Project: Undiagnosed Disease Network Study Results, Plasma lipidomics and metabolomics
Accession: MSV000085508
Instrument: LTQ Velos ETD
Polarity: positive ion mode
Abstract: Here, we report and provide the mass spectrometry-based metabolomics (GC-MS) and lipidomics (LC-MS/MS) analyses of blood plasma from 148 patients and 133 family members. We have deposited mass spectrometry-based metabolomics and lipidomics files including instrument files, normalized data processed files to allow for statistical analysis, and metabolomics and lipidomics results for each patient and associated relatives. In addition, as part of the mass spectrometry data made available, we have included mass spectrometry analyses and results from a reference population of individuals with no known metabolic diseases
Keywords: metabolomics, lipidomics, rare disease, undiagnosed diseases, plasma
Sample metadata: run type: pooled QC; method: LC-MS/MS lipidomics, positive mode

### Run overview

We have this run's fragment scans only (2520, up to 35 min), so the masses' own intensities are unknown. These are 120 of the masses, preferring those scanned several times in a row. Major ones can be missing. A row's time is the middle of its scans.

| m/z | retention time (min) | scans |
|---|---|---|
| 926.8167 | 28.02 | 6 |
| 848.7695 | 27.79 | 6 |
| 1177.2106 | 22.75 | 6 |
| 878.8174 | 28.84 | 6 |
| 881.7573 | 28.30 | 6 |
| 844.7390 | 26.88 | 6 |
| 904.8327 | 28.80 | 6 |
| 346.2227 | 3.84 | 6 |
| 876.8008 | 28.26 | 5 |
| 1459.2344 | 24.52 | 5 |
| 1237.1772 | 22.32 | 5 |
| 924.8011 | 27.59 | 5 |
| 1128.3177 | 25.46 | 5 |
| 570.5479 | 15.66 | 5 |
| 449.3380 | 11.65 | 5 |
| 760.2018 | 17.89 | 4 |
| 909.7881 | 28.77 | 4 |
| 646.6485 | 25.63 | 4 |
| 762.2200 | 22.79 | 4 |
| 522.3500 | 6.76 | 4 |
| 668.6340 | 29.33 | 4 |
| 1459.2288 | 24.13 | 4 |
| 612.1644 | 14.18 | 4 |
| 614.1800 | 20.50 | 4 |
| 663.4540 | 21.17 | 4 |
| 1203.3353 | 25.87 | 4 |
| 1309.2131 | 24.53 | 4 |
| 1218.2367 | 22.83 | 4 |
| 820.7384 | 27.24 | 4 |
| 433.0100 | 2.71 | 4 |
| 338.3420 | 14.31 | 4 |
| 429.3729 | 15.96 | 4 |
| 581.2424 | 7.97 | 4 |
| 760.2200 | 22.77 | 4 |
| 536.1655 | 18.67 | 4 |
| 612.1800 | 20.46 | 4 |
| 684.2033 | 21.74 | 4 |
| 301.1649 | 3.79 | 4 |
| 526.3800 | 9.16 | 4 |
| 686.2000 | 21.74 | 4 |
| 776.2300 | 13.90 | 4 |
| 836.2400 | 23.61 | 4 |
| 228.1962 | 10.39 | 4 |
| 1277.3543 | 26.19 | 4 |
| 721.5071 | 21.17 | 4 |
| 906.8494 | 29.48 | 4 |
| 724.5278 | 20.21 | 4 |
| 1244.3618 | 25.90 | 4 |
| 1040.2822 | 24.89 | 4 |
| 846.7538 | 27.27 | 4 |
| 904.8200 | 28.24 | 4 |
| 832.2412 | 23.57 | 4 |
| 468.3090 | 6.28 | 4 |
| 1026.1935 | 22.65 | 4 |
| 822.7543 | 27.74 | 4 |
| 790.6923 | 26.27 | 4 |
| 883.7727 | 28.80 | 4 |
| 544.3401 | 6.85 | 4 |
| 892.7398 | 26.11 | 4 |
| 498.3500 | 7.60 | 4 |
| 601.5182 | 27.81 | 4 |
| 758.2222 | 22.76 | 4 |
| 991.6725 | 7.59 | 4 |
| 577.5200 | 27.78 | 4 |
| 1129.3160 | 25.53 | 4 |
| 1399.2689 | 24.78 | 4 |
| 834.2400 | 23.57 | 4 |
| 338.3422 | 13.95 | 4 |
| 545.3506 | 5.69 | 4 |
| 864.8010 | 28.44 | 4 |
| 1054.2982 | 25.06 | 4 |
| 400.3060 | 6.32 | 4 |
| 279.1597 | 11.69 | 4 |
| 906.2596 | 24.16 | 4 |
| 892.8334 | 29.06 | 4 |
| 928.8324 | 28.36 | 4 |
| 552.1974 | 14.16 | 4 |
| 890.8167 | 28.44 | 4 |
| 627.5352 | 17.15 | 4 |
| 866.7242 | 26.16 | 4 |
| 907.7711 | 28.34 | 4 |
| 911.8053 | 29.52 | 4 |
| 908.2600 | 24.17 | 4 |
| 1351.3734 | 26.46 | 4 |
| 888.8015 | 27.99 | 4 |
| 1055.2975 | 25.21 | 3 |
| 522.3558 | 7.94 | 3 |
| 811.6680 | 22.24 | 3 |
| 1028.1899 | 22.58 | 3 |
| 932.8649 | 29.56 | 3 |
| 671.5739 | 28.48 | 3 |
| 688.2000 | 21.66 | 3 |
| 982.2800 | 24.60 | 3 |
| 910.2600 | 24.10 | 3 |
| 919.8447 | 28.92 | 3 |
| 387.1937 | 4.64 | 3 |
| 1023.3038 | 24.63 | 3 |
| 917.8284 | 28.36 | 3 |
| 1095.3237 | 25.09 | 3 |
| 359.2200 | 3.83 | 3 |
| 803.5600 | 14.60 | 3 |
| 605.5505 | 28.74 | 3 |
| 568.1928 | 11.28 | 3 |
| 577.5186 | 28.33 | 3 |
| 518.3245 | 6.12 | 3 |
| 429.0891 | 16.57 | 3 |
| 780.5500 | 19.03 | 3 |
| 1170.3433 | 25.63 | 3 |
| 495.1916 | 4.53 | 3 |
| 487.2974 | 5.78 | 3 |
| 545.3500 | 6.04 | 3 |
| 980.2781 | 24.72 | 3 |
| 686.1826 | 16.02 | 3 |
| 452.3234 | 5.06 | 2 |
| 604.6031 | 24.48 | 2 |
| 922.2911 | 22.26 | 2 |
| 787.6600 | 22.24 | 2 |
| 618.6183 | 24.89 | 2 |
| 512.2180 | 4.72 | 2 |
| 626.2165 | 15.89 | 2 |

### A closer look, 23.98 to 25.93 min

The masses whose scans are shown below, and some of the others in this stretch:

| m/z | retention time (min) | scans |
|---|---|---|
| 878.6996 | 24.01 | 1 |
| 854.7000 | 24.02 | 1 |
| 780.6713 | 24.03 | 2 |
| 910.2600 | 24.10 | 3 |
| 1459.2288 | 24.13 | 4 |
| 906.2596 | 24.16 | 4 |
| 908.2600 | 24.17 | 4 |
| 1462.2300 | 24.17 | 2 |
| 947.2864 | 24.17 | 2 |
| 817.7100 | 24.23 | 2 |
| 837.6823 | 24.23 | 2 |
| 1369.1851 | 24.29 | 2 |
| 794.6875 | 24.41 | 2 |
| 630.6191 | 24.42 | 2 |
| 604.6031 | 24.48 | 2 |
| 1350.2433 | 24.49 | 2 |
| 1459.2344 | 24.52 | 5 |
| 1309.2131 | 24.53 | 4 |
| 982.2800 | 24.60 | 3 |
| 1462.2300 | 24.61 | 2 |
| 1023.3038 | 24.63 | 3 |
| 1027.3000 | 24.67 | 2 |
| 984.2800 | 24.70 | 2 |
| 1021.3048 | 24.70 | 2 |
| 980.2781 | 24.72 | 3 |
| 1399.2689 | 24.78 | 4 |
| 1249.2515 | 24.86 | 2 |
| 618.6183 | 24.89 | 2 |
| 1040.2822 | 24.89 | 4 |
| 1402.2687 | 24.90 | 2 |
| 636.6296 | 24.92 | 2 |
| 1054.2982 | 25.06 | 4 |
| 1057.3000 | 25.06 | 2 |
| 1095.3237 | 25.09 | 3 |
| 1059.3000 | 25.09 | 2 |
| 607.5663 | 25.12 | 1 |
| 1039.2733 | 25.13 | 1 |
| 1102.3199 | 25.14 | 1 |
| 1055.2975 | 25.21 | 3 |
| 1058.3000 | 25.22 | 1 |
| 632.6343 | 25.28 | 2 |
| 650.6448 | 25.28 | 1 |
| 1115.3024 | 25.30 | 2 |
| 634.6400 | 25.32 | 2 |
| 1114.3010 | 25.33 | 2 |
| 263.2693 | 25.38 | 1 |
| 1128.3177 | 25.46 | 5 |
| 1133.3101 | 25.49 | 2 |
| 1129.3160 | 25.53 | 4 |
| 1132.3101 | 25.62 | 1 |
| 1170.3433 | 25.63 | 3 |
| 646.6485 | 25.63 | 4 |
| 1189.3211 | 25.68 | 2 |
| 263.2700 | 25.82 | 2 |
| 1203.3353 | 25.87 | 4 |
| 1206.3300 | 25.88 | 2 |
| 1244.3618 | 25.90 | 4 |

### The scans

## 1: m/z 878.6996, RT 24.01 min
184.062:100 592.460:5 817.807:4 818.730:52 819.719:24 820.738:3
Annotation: Tentative composition C52H97NO7P+. This scan alone may not settle the call. Much of the strong signal is not assigned to this ion.

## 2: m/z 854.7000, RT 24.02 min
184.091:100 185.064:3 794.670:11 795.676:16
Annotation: Tentative composition C50H97NO7P+. This scan alone may not settle the call. Much of the strong signal is not assigned to this ion.

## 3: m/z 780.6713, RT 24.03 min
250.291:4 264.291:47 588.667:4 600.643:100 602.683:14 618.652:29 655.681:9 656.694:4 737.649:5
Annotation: Likely formula C47H91NO8 ([M+H-H2O]+, ion C47H90NO7+). This scan alone may not settle the call. (p = 0.92).
Peak formulas, by exact mass: 600.643 C42H82N+

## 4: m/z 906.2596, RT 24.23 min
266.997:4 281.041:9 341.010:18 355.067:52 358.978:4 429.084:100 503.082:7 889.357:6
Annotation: Likely siloxane background ion. This scan alone may not settle the call. (p = 0.93)

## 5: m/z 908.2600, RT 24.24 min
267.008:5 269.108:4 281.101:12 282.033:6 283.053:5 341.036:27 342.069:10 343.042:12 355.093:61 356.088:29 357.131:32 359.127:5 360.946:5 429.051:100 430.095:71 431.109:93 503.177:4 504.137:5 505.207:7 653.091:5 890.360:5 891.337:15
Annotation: Likely siloxane background ion. This scan alone may not settle the call. (p = 0.93)

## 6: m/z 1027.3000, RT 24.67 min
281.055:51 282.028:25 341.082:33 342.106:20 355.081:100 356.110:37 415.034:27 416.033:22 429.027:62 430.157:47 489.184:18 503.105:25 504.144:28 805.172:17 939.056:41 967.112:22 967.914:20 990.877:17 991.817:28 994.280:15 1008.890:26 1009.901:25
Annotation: Likely siloxane background ion. This scan alone may not settle the call. (p = 0.93)

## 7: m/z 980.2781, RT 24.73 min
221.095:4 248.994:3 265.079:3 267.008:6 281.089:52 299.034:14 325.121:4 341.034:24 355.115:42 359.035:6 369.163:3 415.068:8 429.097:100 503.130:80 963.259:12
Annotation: Likely siloxane background ion. This scan alone may not settle the call. (p = 0.93)

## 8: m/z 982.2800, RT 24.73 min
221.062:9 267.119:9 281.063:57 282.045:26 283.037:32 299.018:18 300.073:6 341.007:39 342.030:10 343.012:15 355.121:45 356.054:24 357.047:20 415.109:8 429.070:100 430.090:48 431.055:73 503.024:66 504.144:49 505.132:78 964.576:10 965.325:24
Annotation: Tentative composition C43H52NO25+. This scan alone may not settle the call. (p = 0.76).
Peak formulas, by exact mass: 267.119 C21H15+; 282.045 C8H12NO10+; 300.073 C12H14NO8+; 342.030 C9H12NO13+; 355.121 C23H17NO3+•; 356.054 C18H12O8+•; 357.047 C14H13O11+; 415.109 C14H23O14+; 430.090 C21H18O10+•

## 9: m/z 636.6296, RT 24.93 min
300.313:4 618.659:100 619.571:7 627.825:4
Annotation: Tentative composition C41H82NO3+. This ion alone may not settle the call. Much of the strong signal is not assigned to this ion.

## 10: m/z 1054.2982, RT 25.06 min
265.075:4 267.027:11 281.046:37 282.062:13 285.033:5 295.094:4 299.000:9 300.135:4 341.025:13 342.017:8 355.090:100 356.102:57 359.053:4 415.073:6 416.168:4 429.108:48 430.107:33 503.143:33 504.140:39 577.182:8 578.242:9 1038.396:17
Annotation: Likely siloxane background ion. This scan alone may not settle the call. (p = 0.93)

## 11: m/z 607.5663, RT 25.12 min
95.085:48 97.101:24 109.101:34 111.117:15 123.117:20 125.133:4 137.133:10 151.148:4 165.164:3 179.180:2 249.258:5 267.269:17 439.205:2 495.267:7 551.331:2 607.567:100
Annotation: Composition C39H75O4+; not identified further. (p = 1.00). Likely class: Glycerolipids.
Peak formulas, by exact mass: 95.085 C7H11+; 97.101 C7H13+; 109.101 C8H13+; 111.117 C8H15+; 123.117 C9H15+; 125.133 C9H17+; 137.133 C10H17+; 151.148 C11H19+; 165.164 C12H21+; 249.258 C18H33+; 267.269 C18H35O+; 607.567 C39H75O4+ (precursor)

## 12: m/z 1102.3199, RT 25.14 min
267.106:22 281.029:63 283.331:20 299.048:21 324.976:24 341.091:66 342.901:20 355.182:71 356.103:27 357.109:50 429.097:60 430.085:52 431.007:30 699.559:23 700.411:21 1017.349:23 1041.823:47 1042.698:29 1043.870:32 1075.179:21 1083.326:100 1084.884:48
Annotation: Likely siloxane background ion. This scan alone may not settle the call. (p = 0.93)

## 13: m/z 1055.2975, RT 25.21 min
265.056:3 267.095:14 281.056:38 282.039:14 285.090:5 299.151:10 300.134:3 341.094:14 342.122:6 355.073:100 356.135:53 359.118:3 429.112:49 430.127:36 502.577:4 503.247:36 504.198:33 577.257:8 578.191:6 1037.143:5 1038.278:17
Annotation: Likely siloxane background ion. This scan alone may not settle the call. (p = 0.93)

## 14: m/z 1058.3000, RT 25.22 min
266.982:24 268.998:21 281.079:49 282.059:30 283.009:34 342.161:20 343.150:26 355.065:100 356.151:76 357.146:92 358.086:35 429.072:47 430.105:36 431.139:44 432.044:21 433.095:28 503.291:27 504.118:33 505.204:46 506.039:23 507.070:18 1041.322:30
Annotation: Likely siloxane background ion. This scan alone may not settle the call. (p = 0.92)

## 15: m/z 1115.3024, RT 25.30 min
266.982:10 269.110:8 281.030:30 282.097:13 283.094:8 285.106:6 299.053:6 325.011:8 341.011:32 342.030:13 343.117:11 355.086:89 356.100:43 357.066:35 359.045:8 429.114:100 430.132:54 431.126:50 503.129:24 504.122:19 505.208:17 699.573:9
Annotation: Likely siloxane background ion. This scan alone may not settle the call. (p = 0.93)

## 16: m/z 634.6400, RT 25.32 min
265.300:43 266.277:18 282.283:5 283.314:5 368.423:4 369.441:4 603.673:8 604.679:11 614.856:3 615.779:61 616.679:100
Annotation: Tentative composition C42H82NO2+. What was isolated is the M+2 isotope of that ion.

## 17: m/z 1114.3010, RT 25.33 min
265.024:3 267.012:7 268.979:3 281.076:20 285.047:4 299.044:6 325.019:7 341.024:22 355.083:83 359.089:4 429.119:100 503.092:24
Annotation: Likely siloxane background ion. This scan alone may not settle the call. (p = 0.93)

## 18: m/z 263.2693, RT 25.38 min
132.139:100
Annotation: Tentative composition C14H35N2O2+. (p = 0.74).
Peak formulas, by exact mass: 132.139 C7H18NO+

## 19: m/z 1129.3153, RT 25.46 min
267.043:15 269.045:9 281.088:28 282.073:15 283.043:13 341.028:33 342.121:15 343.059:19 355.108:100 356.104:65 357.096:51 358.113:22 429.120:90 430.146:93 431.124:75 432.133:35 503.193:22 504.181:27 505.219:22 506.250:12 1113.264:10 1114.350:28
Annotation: Likely siloxane background ion. This scan alone may not settle the call. (p = 0.93)

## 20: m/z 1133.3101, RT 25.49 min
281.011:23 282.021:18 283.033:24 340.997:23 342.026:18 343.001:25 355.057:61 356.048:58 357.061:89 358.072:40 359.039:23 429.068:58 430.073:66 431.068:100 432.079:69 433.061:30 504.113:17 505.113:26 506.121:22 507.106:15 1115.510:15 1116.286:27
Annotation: Likely siloxane background ion. This scan alone may not settle the call. (p = 0.93)

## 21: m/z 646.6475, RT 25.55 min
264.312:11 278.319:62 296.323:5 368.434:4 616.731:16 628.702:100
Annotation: Composition C43H84NO2+; not identified further. This scan alone may not settle the call. Much of the strong signal is not assigned to this ion.

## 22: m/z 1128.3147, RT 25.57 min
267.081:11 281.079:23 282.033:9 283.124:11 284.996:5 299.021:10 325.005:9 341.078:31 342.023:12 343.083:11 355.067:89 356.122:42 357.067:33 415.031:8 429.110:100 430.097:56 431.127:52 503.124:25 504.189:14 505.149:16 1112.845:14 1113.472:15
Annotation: Likely siloxane background ion. This scan alone may not settle the call. (p = 0.93)

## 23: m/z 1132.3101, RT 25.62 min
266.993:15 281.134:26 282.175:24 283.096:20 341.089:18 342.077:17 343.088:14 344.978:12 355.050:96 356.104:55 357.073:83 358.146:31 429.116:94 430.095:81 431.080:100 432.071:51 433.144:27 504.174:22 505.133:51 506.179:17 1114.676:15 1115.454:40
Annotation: Likely siloxane background ion. This scan alone may not settle the call. (p = 0.93)

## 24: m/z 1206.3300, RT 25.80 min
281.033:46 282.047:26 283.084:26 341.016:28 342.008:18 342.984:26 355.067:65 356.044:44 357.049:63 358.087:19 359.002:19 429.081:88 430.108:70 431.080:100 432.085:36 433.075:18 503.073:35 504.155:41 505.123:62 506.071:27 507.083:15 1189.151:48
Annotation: Likely siloxane background ion. This scan alone may not settle the call. (p = 0.93)

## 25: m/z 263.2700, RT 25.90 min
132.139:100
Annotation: Tentative composition C14H35N2O2+. (p = 0.74).
Peak formulas, by exact mass: 132.139 C7H18NO+

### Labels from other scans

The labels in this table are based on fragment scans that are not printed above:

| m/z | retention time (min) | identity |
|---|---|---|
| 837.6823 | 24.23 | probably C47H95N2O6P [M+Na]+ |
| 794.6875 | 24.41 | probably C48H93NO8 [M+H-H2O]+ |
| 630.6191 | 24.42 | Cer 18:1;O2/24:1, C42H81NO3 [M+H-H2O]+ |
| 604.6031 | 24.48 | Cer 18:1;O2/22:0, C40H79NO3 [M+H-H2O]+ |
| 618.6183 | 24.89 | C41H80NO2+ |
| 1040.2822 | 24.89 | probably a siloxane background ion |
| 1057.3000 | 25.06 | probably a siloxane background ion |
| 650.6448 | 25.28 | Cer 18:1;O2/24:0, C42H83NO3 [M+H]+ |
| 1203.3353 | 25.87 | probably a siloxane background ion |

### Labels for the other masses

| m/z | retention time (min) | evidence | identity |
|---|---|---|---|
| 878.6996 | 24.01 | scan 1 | tentatively C52H97NO7P+ (the spectrum may be mixed) |
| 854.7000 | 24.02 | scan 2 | tentatively C50H97NO7P+ (the spectrum may be mixed) |
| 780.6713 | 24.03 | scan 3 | probably C47H91NO8 [M+H-H2O]+ |
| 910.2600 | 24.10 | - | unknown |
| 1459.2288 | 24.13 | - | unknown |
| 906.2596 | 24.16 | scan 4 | probably a siloxane background ion |
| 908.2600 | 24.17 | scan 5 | probably a siloxane background ion |
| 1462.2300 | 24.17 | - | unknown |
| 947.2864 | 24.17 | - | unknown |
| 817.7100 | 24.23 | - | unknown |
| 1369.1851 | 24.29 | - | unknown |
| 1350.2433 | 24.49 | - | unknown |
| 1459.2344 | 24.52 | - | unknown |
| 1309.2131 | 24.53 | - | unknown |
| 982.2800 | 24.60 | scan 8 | tentatively C43H52NO25+ |
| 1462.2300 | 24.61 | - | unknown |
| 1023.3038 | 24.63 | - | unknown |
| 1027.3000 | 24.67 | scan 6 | probably a siloxane background ion |
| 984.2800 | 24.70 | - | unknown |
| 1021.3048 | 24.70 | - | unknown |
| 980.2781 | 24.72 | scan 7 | probably a siloxane background ion |
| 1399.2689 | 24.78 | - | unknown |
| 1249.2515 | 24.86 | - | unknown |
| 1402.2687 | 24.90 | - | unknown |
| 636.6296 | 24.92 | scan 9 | tentatively C41H82NO3+ (the spectrum may be mixed) |
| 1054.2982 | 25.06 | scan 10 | probably a siloxane background ion |
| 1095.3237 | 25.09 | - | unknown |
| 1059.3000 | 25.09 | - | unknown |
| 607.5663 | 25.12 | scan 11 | C39H75O4+ |
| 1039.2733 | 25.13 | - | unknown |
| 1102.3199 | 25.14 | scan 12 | probably a siloxane background ion |
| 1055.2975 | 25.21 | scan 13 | probably a siloxane background ion |
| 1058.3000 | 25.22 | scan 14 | probably a siloxane background ion |
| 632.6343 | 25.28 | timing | probably [M+H-H2O]+ of the molecule that gives 650.6448 (Cer 18:1;O2/24:0) |
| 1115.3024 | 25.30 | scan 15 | probably a siloxane background ion |
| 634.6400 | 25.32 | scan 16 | perhaps an isotope peak of C42H82NO2+ |
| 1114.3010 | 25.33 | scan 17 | probably a siloxane background ion |
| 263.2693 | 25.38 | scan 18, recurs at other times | tentatively C14H35N2O2+ (perhaps background, or a peak's tail) |
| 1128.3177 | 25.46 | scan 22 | probably a siloxane background ion |
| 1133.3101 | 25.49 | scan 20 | probably a siloxane background ion |
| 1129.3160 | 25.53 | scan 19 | probably a siloxane background ion |
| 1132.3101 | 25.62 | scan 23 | probably a siloxane background ion |
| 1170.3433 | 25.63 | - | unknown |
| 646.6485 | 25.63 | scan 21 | probably C43H84NO2+ (the spectrum may be mixed) |
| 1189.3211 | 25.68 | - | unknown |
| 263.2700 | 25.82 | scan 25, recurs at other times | tentatively C14H35N2O2+ (perhaps background, or a peak's tail) |
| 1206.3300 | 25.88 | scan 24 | probably a siloxane background ion |
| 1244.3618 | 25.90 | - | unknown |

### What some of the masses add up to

- At 25.28 min, 2 masses probably come from one molecule, Cer 18:1;O2/24:0 (C42H83NO3): 650.6448 [M+H]+ and 632.6343 [M+H-H2O]+.